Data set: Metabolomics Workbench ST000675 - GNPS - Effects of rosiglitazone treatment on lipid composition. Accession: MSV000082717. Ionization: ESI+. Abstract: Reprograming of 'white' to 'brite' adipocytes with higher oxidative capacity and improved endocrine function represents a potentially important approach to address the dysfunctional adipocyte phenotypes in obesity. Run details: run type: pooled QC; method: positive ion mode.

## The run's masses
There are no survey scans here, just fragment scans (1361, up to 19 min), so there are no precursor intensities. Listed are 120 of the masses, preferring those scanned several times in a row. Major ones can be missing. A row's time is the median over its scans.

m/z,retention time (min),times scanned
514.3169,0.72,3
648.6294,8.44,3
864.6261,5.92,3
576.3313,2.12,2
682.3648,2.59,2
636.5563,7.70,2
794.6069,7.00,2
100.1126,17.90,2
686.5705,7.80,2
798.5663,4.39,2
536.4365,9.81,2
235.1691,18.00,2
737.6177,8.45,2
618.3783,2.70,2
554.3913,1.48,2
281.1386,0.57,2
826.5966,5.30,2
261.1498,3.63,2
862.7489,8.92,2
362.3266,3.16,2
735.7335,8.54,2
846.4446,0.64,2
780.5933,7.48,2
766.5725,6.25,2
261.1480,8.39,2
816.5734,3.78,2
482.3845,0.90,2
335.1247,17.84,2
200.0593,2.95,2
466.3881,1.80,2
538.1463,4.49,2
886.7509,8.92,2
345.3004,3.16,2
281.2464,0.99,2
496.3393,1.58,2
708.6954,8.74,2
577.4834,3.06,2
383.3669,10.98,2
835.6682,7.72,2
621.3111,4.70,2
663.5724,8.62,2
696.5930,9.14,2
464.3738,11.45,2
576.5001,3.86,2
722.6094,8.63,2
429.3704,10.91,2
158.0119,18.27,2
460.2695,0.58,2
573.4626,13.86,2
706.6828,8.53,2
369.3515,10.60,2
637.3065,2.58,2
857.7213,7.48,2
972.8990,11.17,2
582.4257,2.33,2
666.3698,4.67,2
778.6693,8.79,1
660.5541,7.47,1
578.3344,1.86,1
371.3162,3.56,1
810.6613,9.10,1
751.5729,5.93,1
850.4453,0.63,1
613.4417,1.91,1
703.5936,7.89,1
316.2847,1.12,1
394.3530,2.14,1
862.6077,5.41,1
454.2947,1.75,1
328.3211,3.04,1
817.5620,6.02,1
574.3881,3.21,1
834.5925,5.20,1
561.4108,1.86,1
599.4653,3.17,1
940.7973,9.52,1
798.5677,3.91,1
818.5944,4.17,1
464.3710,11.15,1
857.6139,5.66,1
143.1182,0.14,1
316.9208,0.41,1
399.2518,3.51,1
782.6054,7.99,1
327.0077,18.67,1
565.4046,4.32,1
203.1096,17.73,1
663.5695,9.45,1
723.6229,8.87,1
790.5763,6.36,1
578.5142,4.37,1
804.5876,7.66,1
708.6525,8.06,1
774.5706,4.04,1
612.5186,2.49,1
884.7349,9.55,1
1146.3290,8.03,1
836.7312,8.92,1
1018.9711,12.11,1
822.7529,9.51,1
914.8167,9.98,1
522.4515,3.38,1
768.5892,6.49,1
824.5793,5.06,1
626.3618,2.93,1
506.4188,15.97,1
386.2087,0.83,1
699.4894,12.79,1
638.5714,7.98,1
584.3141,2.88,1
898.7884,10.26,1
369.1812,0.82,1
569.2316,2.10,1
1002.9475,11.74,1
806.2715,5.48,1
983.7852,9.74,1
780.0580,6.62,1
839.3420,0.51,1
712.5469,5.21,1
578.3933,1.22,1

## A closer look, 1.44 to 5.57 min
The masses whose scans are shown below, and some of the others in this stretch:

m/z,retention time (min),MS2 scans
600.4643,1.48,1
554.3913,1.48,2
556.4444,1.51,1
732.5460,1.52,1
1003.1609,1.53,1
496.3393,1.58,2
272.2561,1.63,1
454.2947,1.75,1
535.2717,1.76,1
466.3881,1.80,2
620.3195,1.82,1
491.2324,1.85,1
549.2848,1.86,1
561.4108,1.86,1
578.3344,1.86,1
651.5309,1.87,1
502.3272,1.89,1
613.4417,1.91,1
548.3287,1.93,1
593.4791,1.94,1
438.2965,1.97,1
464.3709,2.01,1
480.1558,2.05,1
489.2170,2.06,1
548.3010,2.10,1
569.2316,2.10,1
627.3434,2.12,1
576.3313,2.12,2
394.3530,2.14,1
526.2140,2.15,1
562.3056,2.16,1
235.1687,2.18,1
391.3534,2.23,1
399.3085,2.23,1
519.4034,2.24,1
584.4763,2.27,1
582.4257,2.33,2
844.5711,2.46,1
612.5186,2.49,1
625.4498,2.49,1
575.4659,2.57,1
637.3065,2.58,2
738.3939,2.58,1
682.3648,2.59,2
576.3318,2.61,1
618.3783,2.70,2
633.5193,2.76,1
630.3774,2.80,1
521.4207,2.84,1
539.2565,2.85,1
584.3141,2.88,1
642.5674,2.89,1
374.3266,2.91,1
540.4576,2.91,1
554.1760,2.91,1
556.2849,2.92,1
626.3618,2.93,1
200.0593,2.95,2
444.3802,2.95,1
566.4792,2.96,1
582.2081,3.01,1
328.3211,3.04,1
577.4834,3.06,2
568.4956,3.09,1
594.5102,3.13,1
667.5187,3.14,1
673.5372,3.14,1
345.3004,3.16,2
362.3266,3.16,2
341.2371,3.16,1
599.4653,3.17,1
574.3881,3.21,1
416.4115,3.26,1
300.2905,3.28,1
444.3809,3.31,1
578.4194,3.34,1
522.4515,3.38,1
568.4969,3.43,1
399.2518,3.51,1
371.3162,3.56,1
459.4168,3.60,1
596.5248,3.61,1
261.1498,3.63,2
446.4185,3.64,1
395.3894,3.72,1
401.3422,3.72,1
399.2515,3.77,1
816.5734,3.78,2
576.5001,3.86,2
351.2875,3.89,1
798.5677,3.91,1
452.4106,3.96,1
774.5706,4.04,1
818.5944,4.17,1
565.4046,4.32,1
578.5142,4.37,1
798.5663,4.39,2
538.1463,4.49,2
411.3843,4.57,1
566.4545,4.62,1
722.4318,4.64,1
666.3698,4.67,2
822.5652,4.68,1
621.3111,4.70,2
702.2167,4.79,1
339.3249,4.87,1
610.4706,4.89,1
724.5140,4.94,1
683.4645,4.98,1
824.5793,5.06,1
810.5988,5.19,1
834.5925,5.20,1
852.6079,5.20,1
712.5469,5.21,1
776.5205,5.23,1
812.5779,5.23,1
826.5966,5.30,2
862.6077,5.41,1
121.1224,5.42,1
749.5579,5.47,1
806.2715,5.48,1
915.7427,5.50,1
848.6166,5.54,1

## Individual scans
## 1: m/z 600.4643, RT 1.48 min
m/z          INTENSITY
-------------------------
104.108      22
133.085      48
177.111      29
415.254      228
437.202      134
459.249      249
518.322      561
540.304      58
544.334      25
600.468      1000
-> Composition C30H66NO10+; not identified further.

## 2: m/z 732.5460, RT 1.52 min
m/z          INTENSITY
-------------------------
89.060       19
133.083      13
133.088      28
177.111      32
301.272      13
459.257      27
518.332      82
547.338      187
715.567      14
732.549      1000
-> Best ion formula, uncertain: C36H78NO13+. This spectrum alone may not be enough to confirm it. (p = 0.59).
Peaks: 89.060 = C4H9O2+; 301.272 = C18H37O3+; 547.338 = C24H51O13+ (loss of C12H27N); 732.549 = precursor
Possible structures for C36H74O13 [M+NH4]+ (probability): CCCCCCCCCCCCOCCOCCOCCOCCOCCOCCOCCOCCOCCOCCOCCOCCO 0.25; not listed 0.75

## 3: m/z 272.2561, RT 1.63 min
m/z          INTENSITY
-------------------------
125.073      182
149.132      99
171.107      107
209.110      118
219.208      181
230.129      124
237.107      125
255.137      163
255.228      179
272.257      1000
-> Unassigned.

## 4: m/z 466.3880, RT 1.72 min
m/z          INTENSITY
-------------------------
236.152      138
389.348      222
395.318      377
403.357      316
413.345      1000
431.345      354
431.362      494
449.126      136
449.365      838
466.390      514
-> Best ion formula, uncertain: C28H52NO4+. This spectrum alone may not be enough to confirm it. (p = 0.58).
Peaks: 395.318 = C24H43O4+ (loss of C4H9N); 403.357 = C27H47O2+ (loss of CH5NO2); 413.345 = C28H45O2+ (loss of 2 H2O + NH3); 449.365 = C28H49O4+ (loss of NH3); 466.390 = precursor

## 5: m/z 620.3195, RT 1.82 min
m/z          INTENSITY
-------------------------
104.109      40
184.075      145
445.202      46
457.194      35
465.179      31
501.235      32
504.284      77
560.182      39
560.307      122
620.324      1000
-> Tentative formulas, best first: C29H51NO11P+, score 0.20.

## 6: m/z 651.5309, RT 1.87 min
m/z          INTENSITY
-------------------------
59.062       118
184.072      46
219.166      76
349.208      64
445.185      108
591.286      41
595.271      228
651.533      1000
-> Composition C38H71N2O6+; not identified further. This ion alone may not settle the call.

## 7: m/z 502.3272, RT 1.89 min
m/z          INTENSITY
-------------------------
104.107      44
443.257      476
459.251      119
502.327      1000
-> Likely the lipid LPC O-16:1 (C24H50NO6P, [M+Na]+). (p = 0.83).
Peaks: 104.107 = C5H14NO+; 443.257 = C21H41NaO6P+ (loss of C3H9N); 502.327 = precursor

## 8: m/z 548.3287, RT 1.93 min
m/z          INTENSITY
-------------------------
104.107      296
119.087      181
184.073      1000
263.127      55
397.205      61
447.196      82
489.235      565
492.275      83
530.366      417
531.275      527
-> By mass alone: 119.087 C9H11+, 104.107 C5H14NO+.

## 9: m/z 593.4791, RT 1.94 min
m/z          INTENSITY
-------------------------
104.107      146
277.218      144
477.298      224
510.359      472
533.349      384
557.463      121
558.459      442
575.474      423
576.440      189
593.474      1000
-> Best ion formula, uncertain: C36H65O6+.

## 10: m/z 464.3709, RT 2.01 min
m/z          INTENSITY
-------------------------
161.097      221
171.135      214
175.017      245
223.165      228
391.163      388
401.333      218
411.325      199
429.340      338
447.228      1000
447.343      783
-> Precursor loses NH3 to 447.343.

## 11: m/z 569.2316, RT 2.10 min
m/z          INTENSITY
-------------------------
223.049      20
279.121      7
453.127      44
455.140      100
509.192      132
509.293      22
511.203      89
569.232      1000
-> Best ion formula, uncertain: C33H38KO6+. This ion alone may not settle the call.

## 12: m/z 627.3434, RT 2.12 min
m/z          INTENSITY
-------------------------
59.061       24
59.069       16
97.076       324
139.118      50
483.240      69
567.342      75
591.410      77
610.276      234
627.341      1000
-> By mass alone: 97.076 C5H9N2+, 59.061 C2H7N2+.

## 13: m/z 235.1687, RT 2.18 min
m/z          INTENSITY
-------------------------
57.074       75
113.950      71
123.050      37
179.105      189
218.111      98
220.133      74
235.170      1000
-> Best ion formula, uncertain: C15H23O2+. This scan alone may not settle the call.

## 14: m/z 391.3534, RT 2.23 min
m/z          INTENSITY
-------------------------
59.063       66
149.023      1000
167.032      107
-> Composition C21H47N2O4+; not identified further. This ion alone may not settle the call.

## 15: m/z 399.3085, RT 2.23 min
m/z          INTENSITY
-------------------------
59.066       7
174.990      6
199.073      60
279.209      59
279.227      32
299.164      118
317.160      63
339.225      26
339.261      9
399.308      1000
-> Best ion formula, uncertain: C21H44NaO5+. This ion alone may not settle the call.

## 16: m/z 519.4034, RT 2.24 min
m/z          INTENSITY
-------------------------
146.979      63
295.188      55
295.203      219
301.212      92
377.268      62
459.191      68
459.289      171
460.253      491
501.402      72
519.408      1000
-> Best ion formula, uncertain: C32H55O5+. This spectrum alone may not be enough to confirm it.

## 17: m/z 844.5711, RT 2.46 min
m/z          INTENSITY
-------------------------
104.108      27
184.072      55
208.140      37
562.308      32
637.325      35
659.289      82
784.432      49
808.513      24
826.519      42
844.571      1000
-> By mass alone: 104.108 C5H14NO+.

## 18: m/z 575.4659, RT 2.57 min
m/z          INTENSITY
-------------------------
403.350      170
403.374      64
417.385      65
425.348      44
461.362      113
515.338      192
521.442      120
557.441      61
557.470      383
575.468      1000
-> Best ion formula, uncertain: C36H63O5+. This ion alone may not settle the call.

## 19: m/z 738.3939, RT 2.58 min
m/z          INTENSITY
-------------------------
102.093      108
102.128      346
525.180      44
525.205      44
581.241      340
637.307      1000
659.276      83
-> Tentative formulas, best first: C34H60NO16+, score 0.09. By mass alone: 102.128 C6H16N+.

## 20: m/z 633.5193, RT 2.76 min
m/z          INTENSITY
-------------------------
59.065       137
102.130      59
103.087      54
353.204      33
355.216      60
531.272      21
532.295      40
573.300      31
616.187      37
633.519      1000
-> By mass alone: 103.087 C4H11N2O+.

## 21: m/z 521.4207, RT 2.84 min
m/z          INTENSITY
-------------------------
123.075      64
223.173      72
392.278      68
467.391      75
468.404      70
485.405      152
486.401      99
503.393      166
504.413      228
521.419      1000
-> Best ion formula, uncertain: C32H57O5+.

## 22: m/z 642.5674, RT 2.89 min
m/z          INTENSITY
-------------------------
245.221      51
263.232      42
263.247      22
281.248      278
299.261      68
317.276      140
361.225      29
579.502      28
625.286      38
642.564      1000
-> Best ion formula, uncertain: C38H76NO6+. (p = 0.53).
Peaks: 281.248 = C18H33O2+; 299.261 = C18H35O3+; 579.502 = C36H67O5+; 642.564 = precursor

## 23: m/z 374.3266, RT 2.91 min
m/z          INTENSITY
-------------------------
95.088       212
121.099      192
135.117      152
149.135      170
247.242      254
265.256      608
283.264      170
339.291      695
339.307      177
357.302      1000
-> Likely the lipid MG 18:1 (C21H40O4, [M+NH4]+). (p = 0.89).
Peaks: 135.117 = C10H15+; 247.242 = C18H31+; 283.264 = C18H35O2+ (loss of C3H9NO2); 339.291 = C21H39O3+ (loss of H2O + NH3); 357.302 = C21H41O4+ (loss of NH3)

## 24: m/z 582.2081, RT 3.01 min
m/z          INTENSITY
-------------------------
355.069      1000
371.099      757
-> Reads as siloxane background ion. This scan alone may not settle the call. (p = 0.93)

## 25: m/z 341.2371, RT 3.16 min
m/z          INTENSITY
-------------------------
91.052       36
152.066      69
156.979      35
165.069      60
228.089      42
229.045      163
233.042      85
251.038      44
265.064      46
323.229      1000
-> Likely calcium adduct ion: CaC18H37O3+. (p = 0.53)

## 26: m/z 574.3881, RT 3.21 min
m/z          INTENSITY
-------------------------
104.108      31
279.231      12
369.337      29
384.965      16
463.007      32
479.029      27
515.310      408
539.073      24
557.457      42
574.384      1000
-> C28H58NNaO7P+; most likely C28H58NO7P as [M+Na]+. No structure assigned. (p = 0.83). Likely class: Glycerophospholipids.
Peaks: 104.108 = C5H14NO+; 369.337 = C23H45O3+; 515.310 = C25H49NaO7P+ (loss of C3H9N); 574.384 = precursor

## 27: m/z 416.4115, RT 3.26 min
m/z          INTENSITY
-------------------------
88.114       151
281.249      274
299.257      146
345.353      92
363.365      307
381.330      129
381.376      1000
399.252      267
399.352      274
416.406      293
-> Tentative formulas, best first: C25H54NO3+, score 0.18. Precursor loses H2O + NH3 to 381.376.

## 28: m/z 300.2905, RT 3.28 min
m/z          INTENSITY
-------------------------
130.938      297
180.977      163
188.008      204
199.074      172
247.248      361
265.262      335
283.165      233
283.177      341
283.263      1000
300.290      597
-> Composition C18H38NO2+; not identified further. Much of the strong signal is not assigned to this ion.

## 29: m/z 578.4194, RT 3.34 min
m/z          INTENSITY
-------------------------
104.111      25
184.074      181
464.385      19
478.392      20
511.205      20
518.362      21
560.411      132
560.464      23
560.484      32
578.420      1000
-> C30H61NO7P+; most likely C30H60NO7P as [M+H]+. No structure assigned. (p = 0.92). Likely class: Glycerophospholipids.
Peaks: 184.074 = C5H15NO4P+; 464.385 = C25H55NO4P+ (loss of C5H6O3); 478.392 = C29H52NO4+; 518.362 = C27H53NO6P+ (loss of C3H8O); 560.411 = C30H59NO6P+ (loss of H2O); 578.420 = precursor

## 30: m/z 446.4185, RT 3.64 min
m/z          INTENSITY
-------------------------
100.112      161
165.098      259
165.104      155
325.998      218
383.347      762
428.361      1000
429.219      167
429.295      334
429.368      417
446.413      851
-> By mass alone: 100.112 C6H14N+.

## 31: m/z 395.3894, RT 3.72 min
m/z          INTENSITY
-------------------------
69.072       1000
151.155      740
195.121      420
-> Composition C26H51O2+; not identified further. This ion alone may not settle the call.

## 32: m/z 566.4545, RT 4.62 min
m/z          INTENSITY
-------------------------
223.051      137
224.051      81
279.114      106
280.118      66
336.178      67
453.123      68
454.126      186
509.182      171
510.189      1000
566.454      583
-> Best ion formula, uncertain: C30H65NO6P+.

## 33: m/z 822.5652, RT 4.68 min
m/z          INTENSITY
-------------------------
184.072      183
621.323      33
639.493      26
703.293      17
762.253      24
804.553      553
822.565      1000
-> Likely the lipid PC 38:6;O (C46H80NO9P, [M+H]+). (p = 0.82).
Peaks: 804.553 = C46H79NO8P+ (loss of H2O); 822.565 = precursor

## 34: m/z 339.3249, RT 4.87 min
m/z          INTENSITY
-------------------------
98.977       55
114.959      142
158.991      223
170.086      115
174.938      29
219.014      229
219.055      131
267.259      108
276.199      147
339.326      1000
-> Best ion formula, uncertain: C22H43O2+. This scan alone may not settle the call.

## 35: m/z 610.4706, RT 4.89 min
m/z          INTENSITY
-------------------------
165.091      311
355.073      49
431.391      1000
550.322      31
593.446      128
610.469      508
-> [M+NH4]+ of C35H60O7; a weak lead is Cc1c(C)c2c(c(C)c1OC1OC(CO)C(O)C(O)C1O)CCC(C)(CCCC(C)CCCC(C)CCCC(C)C)O2 or something close to it. (p = 0.68). Likely class: Prenol lipids.
Peaks: 165.091 = C10H13O2+; 431.391 = C29H51O2+ (loss of C6H13NO5); 593.446 = C35H61O7+ (loss of NH3); 610.469 = precursor

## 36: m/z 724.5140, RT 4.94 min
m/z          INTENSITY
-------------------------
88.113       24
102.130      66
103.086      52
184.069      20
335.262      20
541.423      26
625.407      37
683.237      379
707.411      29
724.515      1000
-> By mass alone: 103.086 C4H11N2O+, 88.113 C5H14N+.

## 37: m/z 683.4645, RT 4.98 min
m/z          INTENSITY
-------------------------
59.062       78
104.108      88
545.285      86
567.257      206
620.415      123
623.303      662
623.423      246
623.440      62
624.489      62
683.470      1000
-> By mass alone: 104.108 C5H14NO+, 59.062 C2H7N2+.

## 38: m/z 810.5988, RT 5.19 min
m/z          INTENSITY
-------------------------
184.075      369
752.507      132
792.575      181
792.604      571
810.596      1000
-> Composition C46H85NO8P+; not identified further.

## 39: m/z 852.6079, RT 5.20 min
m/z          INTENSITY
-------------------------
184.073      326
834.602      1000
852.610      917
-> Likely the lipid PC 40:5;O (C48H86NO9P, [M+H]+). (p = 0.76).
Peaks: 184.073 = C5H15NO4P+; 834.602 = C48H85NO8P+ (loss of H2O); 852.610 = precursor

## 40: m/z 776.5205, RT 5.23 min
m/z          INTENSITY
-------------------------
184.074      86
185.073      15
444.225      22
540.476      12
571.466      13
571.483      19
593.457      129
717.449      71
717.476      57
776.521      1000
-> C42H76NNaO8P+; most likely C42H76NO8P as [M+Na]+. No structure assigned. (p = 0.83).
Peaks: 717.449 = C39H67NaO8P+ (loss of C3H9N); 717.476 = C39H69NNaO7P+•; 776.521 = precursor

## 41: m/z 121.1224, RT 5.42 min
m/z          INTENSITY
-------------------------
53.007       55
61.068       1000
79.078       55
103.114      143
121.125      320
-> Best ion formula, uncertain: C6H17O2+. Much of the strong signal is not assigned to this ion.

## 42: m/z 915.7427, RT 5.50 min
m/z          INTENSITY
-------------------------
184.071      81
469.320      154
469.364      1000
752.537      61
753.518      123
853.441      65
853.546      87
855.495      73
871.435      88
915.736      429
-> Best ion formula, uncertain: C58H100NaO6+. This scan alone may not settle the call. (p = 0.73).
Peaks: 469.364 = C29H50NaO3+; 915.736 = precursor

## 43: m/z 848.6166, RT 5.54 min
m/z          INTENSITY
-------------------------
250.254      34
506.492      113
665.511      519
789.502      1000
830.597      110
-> Best ion formula, uncertain: C45H86NO13+.

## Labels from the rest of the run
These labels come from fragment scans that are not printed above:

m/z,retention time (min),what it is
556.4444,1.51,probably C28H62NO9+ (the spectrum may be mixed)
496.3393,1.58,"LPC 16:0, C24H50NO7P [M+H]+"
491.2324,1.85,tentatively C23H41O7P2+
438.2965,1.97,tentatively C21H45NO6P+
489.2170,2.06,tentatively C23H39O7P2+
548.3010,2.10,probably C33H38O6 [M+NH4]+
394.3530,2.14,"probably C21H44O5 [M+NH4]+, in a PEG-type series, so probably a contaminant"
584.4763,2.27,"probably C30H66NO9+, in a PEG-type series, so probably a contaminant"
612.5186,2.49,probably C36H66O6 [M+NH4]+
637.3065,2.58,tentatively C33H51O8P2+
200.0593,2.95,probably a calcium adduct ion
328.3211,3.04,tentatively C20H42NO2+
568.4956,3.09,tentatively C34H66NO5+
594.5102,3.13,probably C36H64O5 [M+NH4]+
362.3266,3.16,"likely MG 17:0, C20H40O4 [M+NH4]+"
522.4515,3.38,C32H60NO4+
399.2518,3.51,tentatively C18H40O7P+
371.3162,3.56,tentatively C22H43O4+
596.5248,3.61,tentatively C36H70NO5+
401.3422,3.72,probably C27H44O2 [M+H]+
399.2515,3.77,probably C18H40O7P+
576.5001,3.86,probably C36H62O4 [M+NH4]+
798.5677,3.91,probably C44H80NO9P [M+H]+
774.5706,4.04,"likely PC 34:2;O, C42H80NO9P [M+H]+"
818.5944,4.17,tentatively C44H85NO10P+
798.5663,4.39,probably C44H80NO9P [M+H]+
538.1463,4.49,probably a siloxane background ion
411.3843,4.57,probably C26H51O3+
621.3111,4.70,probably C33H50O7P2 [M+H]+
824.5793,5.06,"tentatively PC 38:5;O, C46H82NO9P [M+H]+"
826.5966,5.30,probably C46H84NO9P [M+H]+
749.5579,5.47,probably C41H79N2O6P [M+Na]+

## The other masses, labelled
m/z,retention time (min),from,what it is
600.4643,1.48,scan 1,probably C30H66NO10+
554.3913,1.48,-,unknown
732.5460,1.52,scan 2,tentatively C36H78NO13+
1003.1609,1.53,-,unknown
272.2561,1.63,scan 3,unknown
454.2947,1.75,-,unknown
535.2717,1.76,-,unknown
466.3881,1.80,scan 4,tentatively C28H52NO4+
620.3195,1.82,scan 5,unknown
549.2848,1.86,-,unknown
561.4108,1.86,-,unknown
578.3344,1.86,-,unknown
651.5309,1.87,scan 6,probably C38H71N2O6+
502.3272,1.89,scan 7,"likely LPC O-16:1, C24H50NO6P [M+Na]+"
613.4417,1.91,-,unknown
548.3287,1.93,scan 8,unknown
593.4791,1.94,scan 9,tentatively C36H65O6+
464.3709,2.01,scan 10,unknown
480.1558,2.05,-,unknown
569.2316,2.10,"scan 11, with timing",probably [M+K]+ of the molecule that gives 548.3010 (C33H38O6)
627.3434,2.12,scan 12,unknown
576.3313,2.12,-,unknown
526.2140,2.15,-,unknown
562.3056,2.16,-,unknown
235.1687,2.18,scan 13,tentatively C15H23O2+
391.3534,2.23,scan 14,probably C21H47N2O4+
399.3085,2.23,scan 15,tentatively C21H44NaO5+
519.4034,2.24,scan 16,tentatively C32H55O5+
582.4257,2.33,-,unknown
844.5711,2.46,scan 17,unknown
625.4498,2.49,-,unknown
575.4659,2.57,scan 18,tentatively C36H63O5+
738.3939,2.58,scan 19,unknown
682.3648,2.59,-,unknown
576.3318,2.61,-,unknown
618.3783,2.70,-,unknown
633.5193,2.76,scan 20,unknown
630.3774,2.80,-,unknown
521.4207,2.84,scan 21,tentatively C32H57O5+
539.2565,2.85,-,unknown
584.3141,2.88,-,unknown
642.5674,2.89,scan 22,tentatively C38H76NO6+
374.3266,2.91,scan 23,"likely MG 18:1, C21H40O4 [M+NH4]+"
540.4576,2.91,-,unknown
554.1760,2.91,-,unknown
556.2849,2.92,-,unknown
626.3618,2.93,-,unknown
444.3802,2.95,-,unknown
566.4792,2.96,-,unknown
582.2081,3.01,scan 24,probably a siloxane background ion
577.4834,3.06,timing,probably [M+H]+ of the molecule that gives 594.5102 (C36H64O5)
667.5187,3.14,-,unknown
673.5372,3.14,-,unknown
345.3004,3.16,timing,probably [M+H]+ of the molecule that gives 362.3266 (likely MG 17:0)
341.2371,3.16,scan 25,probably a calcium adduct ion
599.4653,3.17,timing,probably [M+Na]+ of the molecule that gives 594.5102 (C36H64O5)
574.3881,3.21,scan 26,probably C28H58NO7P [M+Na]+
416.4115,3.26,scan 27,unknown
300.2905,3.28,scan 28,probably C18H38NO2+ (the spectrum may be mixed)
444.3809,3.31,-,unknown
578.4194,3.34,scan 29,probably C30H60NO7P [M+H]+
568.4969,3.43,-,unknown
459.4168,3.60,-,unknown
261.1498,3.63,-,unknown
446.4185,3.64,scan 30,unknown
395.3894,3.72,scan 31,probably C26H51O2+
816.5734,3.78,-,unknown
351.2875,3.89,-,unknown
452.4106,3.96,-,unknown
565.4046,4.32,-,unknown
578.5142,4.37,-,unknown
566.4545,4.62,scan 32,tentatively C30H65NO6P+
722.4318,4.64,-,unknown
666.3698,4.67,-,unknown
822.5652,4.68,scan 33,"likely PC 38:6;O, C46H80NO9P [M+H]+"
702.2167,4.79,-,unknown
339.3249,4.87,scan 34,tentatively C22H43O2+
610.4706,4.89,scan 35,"tentatively Cc1c(C)c2c(c(C)c1OC1OC(CO)C(O)C(O)C1O)CCC(C)(CCCC(C)CCCC(C)CCCC(C)C)O2 or an isomer, C35H60O7 [M+NH4]+"
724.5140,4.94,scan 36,unknown
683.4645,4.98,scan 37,unknown
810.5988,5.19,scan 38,probably C46H85NO8P+
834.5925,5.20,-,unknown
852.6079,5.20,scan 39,"likely PC 40:5;O, C48H86NO9P [M+H]+"
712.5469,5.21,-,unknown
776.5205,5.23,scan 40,probably C42H76NO8P [M+Na]+
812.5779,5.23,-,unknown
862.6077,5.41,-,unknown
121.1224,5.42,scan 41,tentatively C6H17O2+ (the spectrum may be mixed)
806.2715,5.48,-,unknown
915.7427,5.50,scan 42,tentatively C58H100NaO6+
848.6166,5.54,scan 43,tentatively C45H86NO13+

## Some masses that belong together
- At 2.10 min, 2 masses probably come from one molecule, C33H38O6: 548.3010 [M+NH4]+ and 569.2316 [M+K]+.
- At 3.13 min, 3 masses probably come from one molecule, C36H64O5: 594.5102 [M+NH4]+, 577.4834 [M+H]+ and 599.4653 [M+Na]+.
- At 3.16 min, 2 masses probably come from one molecule, likely MG 17:0 (C20H40O4): 362.3266 [M+NH4]+ and 345.3004 [M+H]+.